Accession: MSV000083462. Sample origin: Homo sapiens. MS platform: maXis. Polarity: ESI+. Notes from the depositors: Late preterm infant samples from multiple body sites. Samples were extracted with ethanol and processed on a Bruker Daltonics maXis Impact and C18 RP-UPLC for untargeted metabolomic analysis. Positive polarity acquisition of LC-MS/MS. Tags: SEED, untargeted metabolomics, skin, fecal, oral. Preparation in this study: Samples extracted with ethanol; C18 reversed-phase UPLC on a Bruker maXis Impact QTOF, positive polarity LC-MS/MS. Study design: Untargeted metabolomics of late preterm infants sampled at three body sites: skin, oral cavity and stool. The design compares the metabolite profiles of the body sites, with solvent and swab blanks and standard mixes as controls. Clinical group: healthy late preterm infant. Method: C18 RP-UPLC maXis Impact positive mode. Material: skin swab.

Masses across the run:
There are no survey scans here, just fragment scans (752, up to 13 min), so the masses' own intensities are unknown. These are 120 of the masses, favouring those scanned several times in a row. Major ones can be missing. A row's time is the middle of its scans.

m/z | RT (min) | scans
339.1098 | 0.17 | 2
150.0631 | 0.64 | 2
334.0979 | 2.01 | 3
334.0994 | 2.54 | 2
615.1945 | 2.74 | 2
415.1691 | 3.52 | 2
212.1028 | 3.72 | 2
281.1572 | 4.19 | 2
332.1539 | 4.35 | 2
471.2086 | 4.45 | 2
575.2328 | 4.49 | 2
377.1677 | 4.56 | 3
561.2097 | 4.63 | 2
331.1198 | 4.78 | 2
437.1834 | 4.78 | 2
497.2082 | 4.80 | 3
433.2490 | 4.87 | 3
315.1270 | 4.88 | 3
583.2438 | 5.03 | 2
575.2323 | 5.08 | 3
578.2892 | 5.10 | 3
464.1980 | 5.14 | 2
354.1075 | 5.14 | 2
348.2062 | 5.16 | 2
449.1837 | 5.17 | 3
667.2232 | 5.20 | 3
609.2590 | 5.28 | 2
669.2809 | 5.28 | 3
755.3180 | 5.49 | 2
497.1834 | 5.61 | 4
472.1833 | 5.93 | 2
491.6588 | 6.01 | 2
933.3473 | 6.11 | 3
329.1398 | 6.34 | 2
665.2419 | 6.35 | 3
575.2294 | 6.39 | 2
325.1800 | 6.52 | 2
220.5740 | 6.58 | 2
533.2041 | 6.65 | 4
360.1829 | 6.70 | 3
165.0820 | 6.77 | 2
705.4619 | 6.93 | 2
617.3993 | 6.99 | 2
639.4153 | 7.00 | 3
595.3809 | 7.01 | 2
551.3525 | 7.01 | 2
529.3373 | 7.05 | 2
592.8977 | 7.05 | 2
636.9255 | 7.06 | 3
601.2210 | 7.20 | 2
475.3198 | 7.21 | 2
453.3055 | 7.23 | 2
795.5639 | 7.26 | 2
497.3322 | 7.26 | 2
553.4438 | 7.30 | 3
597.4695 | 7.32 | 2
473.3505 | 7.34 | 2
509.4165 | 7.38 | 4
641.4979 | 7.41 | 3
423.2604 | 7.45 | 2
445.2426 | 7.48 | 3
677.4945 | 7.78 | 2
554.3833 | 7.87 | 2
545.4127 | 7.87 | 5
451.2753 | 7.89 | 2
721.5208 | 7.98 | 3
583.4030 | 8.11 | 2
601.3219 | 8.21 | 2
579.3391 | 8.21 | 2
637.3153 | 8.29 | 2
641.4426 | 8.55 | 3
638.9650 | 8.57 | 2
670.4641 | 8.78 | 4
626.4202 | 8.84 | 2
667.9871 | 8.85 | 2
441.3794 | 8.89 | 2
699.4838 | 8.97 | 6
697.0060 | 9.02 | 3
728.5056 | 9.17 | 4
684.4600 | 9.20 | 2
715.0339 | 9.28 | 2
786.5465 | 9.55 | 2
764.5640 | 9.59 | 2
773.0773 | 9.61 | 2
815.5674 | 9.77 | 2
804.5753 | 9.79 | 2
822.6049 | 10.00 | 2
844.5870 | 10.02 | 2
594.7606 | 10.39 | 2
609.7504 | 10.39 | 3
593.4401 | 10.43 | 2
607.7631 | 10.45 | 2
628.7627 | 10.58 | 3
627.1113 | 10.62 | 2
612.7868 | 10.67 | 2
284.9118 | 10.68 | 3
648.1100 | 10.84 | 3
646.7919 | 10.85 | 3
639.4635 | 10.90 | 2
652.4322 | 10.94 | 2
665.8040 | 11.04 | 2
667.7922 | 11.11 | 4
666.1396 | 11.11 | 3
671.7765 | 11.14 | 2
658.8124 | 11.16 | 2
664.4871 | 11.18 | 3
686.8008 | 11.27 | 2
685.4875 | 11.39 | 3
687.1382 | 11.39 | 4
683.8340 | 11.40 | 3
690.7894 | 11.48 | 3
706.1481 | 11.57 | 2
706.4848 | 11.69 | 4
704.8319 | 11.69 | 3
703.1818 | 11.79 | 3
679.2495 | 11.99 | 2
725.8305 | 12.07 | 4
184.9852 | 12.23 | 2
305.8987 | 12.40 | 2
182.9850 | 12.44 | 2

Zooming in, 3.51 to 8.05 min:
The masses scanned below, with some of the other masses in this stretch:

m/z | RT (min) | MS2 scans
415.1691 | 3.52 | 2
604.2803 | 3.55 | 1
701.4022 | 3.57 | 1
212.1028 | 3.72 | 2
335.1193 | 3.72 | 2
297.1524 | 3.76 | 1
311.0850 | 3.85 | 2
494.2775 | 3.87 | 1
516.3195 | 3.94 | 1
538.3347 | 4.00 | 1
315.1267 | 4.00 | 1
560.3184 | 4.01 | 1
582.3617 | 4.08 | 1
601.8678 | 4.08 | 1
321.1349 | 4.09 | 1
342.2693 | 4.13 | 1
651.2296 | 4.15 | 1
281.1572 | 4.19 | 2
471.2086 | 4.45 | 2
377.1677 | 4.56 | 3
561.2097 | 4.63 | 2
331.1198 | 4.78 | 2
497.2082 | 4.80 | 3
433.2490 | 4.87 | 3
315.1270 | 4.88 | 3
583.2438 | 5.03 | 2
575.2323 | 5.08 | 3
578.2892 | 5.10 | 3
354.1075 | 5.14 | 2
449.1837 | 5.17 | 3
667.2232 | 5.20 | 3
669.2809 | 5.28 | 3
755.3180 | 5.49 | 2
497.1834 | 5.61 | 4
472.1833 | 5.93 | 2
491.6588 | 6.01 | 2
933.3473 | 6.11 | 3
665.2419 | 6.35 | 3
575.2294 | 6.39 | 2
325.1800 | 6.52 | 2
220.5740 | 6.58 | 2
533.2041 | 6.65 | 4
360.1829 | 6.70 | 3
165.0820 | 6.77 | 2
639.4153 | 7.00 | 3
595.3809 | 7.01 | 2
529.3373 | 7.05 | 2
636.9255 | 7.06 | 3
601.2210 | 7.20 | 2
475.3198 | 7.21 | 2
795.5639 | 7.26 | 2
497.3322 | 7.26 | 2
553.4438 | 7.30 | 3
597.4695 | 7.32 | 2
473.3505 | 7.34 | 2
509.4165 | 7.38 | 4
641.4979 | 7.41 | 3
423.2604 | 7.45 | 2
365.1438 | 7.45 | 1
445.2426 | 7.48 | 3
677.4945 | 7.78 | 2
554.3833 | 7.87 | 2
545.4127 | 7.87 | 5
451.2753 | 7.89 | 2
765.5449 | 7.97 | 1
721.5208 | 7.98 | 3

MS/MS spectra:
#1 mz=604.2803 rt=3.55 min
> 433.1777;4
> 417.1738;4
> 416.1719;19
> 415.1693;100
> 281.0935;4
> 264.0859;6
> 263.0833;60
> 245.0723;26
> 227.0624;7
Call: Ion C30H39N5NaO7+, likely [M+Na]+ of C30H39N5O7; structure open. This ion alone may not settle the call. Estimated probability 0.75.

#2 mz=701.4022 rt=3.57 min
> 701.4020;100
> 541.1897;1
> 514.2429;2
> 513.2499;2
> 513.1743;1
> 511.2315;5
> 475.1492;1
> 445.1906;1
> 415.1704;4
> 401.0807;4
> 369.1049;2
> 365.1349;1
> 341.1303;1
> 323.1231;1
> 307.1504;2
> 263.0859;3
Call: [M+Na]+ of C30H62O16, probably HO-PEG15-OH, OCCOCCOCCOCCOCCOCCOCCOCCOCCOCCOCCOCCOCCOCCOCCO. This ion alone may not settle the call. Estimated probability 0.83.
Peak formulas, by exact mass: 701.4020: C30H62NaO16+ (precursor); 513.2499: C20H42NaO13+ (C10H20O3 lost); 511.2315: C20H40NaO13+ (C10H22O3 lost); 445.1906: C17H33O13+

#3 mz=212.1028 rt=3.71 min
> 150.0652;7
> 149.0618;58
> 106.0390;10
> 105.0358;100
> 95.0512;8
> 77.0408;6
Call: Tentative composition C11H15O4+. What was isolated is the M+1 isotope of that ion.

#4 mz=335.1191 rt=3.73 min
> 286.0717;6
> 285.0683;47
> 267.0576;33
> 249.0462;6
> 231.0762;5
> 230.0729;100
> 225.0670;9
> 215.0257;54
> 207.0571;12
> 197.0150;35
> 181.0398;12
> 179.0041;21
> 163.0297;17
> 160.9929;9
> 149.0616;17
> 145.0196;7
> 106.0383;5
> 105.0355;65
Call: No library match. Formula candidates: C15H19N4O3S+, score 0.15. Losses from the precursor: C5H8 to 267.0576.

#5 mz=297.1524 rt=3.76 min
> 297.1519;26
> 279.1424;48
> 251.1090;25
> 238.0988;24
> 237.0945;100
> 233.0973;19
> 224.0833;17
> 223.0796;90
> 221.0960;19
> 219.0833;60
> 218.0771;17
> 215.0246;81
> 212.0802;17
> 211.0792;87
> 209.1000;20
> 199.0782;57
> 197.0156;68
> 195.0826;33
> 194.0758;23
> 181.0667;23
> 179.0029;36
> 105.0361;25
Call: The ion is C19H21O3+. This scan alone may not settle the call. Much of the strong signal is not assigned to this ion.

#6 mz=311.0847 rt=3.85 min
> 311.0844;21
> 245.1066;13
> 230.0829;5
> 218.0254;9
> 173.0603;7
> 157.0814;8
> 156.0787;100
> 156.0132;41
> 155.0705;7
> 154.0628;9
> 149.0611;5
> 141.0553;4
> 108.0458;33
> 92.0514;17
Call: Tentatively Sulfadimethoxine, COc1cc(NS(=O)(=O)c2ccc(N)cc2)nc(OC)n1 or a related isomer (C12H14N4O4S, [M+H]+). This scan alone may not settle the call. Estimated probability 0.59.
Ranked candidates for C12H14N4O4S [M+H]+: Sulfadimethoxine, COc1cc(NS(=O)(=O)c2ccc(N)cc2)nc(OC)n1, p=0.43; sulphamoprine, COc1cc(OC)nc(NS(=O)(=O)c2ccc(N)cc2)n1, p=0.05; Sulfadoxine, COc1ncnc(NS(=O)(=O)c2ccc(N)cc2)c1OC, p=0.03; other, p=0.49
Peak formulas, by exact mass: 311.0844: C12H15N4O4S+ (precursor); 245.1066: C12H13N4O2+ (H2O2S lost); 156.0132: C6H6NO2S+ (C6H9N3O2 lost); 155.0705: C8H11O3+ (C4H4N4OS lost); 149.0611: C9H9O2+ (C3H6N4O2S lost); 141.0553: C7H9O3+ (C5H6N4OS lost); 108.0458: C6H6NO+

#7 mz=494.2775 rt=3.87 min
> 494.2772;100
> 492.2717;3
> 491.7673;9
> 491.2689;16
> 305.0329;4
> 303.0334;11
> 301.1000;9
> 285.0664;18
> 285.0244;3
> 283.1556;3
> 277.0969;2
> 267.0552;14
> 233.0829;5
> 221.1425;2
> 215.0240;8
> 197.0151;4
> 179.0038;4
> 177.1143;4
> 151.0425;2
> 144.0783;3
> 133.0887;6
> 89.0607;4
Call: Tentative composition C24H41NNaO8+. This ion alone may not settle the call.

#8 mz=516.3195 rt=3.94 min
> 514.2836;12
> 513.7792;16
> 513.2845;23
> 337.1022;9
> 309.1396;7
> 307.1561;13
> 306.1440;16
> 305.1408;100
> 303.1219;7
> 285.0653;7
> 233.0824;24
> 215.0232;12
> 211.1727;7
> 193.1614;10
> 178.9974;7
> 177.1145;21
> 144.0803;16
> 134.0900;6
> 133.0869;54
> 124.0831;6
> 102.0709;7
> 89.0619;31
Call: Tentative composition C26H46NO9+. This scan alone may not settle the call.

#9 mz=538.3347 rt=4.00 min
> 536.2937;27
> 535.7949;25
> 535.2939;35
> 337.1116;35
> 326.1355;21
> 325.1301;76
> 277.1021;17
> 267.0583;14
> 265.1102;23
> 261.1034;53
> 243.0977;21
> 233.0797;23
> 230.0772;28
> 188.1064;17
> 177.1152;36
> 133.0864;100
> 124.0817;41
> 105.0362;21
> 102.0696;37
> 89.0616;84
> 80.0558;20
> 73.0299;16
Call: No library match. No formula scored well. Fragments with one fitting formula: 89.0616 C4H9O2+, 73.0299 C3H5O2+.

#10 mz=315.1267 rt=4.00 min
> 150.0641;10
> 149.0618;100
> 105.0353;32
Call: [M+H]+ of C18H18O5; probably Diethylene glycol dibenzoate, O=C(OCCOCCOC(=O)c1ccccc1)c1ccccc1 or a near isomer. Estimated probability 0.89.
Ranked candidates for C18H18O5 [M+H]+: Diethylene glycol dibenzoate, O=C(OCCOCCOC(=O)c1ccccc1)c1ccccc1, p=0.48; other, p=0.52
Peak formulas, by exact mass: 149.0618: C9H9O2+ (C9H10O3 lost); 105.0353: C7H5O+

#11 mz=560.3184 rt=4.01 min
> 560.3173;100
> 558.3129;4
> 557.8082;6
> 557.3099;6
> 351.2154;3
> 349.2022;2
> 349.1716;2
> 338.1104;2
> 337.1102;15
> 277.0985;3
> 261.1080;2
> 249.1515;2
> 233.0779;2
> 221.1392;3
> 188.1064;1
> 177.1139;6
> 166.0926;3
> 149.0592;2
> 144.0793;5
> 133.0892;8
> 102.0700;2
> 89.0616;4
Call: Tentative composition C26H46N3O10+. This ion alone may not settle the call. Estimated probability 0.52.
Peak formulas, by exact mass: 349.2022: C20H29O5+; 338.1104: C12H20NO10+; 337.1102: C13H21O10+; 261.1080: C10H17N2O6+; 233.0779: C8H13N2O6+; 221.1392: C10H21O5+; 188.1064: C12H14NO+; 177.1139: C8H17O4+; 149.0592: C9H9O2+; 144.0793: C10H10N+; 89.0616: C4H9O2+

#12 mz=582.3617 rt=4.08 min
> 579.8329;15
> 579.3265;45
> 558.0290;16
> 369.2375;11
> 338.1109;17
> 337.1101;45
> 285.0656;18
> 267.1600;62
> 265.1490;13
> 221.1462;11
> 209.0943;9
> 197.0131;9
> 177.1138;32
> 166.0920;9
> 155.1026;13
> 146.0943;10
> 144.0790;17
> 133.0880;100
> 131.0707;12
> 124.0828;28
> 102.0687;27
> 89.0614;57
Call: Tentative composition C38H48NO4+. This ion alone may not settle the call. Estimated probability 0.58.
Peak formulas, by exact mass: 267.1600: C15H23O4+; 209.0943: C15H13O+; 131.0707: C6H11O3+

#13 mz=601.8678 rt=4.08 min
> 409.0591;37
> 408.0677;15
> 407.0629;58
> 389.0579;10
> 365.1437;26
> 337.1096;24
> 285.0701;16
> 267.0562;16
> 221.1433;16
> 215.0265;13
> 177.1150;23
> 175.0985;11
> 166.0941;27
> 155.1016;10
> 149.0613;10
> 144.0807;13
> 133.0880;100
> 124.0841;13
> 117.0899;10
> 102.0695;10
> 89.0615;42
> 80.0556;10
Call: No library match. No formula scored well. Fragments with one fitting formula: 89.0615 C4H9O2+.

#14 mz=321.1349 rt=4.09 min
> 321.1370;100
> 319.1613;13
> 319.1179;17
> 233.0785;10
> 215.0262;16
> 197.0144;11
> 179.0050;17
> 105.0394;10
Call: Tentative composition C17H21O6+. This scan alone may not settle the call.

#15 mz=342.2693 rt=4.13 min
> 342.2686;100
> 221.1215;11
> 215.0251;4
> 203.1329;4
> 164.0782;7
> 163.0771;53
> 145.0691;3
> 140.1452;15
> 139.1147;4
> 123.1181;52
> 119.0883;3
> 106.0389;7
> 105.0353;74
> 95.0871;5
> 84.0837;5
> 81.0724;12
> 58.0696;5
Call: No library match. No formula scored well. Fragments with one fitting formula: 140.1452 C9H18N+, 123.1181 C9H15+, 95.0871 C7H11+.

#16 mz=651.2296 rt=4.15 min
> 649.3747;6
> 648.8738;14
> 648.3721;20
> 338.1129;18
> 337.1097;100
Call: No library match. Formula candidates: C31H39O15+, score 0.17.

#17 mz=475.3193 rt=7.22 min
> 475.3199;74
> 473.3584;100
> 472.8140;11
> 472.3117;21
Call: Tentative composition C27H43N2O5+. This spectrum alone may not be enough to confirm it. Much of the strong signal is not assigned to this ion.

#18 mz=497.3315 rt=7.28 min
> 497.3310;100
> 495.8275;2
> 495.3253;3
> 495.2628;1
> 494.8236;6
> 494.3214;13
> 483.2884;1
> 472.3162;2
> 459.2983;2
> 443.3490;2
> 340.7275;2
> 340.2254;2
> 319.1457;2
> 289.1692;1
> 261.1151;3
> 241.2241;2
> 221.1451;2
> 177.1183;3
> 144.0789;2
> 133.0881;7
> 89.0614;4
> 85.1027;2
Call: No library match. No formula scored well. Fragments with one fitting formula: 89.0614 C4H9O2+, 85.1027 C6H13+.

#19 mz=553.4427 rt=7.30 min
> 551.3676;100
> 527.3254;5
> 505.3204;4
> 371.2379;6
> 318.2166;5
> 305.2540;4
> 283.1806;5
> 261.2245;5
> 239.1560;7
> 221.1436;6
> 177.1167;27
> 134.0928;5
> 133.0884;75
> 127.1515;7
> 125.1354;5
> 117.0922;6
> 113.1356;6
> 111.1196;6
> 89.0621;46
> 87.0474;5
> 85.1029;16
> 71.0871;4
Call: Tentative composition C28H61N2O8+. This ion alone may not settle the call.

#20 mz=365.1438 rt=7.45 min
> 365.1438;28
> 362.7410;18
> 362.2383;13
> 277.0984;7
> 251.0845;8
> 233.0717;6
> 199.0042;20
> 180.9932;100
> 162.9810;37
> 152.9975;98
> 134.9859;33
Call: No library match. Formula candidates: C21H22N2O2P+, score 0.11.

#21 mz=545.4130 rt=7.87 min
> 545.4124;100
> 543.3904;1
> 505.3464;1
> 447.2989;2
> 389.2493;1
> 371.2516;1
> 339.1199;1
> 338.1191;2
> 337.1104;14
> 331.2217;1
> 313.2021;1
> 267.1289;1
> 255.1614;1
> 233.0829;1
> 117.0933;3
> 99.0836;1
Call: Tentative composition C32H58NaO5+. This ion alone may not settle the call.

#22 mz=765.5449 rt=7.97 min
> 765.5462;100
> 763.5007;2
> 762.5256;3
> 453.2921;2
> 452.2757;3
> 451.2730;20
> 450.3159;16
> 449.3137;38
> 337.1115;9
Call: Tentative composition C42H79NaO8P+. This ion alone may not settle the call.

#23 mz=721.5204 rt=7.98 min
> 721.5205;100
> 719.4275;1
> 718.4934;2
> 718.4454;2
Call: Tentative composition C40H74NaO9+. This ion alone may not settle the call.

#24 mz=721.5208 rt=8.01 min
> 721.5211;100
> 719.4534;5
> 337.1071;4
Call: Tentative composition C40H74NaO9+. This ion alone may not settle the call.

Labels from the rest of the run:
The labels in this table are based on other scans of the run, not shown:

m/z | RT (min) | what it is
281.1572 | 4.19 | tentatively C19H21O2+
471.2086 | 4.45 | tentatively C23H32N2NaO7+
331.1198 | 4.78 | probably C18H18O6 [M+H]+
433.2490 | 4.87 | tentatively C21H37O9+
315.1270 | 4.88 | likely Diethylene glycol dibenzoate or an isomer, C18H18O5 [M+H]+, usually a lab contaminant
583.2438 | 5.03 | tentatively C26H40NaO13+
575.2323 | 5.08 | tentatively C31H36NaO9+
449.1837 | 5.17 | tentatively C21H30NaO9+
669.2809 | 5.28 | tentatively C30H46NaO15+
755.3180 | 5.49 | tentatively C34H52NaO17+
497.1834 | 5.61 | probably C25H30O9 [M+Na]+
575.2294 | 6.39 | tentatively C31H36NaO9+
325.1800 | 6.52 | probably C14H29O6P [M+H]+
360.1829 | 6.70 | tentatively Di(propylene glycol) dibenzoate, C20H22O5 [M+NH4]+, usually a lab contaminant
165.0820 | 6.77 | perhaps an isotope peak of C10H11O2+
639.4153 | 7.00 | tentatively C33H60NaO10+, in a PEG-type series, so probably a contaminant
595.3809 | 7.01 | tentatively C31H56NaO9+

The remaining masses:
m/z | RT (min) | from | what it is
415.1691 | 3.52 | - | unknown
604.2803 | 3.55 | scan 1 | probably C30H39N5O7 [M+Na]+
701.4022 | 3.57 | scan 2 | likely HO-PEG15-OH, C30H62O16 [M+Na]+, usually a lab contaminant
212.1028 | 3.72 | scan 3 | perhaps an isotope peak of C11H15O4+
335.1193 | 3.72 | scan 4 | unknown
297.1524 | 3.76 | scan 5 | probably C19H21O3+ (the spectrum may be mixed)
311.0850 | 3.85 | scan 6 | tentatively Sulfadimethoxine or an isomer, C12H14N4O4S [M+H]+, often an added standard
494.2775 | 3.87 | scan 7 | tentatively C24H41NNaO8+
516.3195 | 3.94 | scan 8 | tentatively C26H46NO9+
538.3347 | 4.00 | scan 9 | unknown
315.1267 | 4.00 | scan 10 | likely Diethylene glycol dibenzoate or an isomer, C18H18O5 [M+H]+, usually a lab contaminant
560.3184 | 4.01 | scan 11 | tentatively C26H46N3O10+
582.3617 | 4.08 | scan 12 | tentatively C38H48NO4+
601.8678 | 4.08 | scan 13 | unknown
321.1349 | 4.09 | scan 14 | tentatively C17H21O6+
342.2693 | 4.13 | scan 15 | unknown
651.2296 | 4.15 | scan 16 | unknown
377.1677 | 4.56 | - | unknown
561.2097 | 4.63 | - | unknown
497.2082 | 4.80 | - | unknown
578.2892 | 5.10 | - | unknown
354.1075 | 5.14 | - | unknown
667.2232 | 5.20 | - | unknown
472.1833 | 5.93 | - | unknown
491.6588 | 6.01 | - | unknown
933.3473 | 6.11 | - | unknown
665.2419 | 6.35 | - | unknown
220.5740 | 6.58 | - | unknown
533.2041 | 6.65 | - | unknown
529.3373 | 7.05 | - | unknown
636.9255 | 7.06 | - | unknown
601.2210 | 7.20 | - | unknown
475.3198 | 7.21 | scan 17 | tentatively C27H43N2O5+ (the spectrum may be mixed)
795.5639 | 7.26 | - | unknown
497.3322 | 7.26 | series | likely an ethoxylated polymer, in a series 44.026 Da apart in neutral mass
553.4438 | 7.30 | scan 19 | tentatively C28H61N2O8+
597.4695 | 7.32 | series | likely an ethoxylated polymer, in a series 44.026 Da apart in neutral mass
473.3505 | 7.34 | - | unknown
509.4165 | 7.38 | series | likely an ethoxylated polymer, in a series 44.026 Da apart in neutral mass
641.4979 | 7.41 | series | likely an ethoxylated polymer, in a series 44.026 Da apart in neutral mass
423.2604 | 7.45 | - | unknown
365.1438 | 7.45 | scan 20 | unknown
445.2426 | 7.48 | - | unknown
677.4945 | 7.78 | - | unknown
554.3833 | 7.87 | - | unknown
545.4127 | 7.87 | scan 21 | tentatively C32H58NaO5+
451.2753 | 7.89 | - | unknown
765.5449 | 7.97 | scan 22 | tentatively C42H79NaO8P+
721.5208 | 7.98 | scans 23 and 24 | tentatively C40H74NaO9+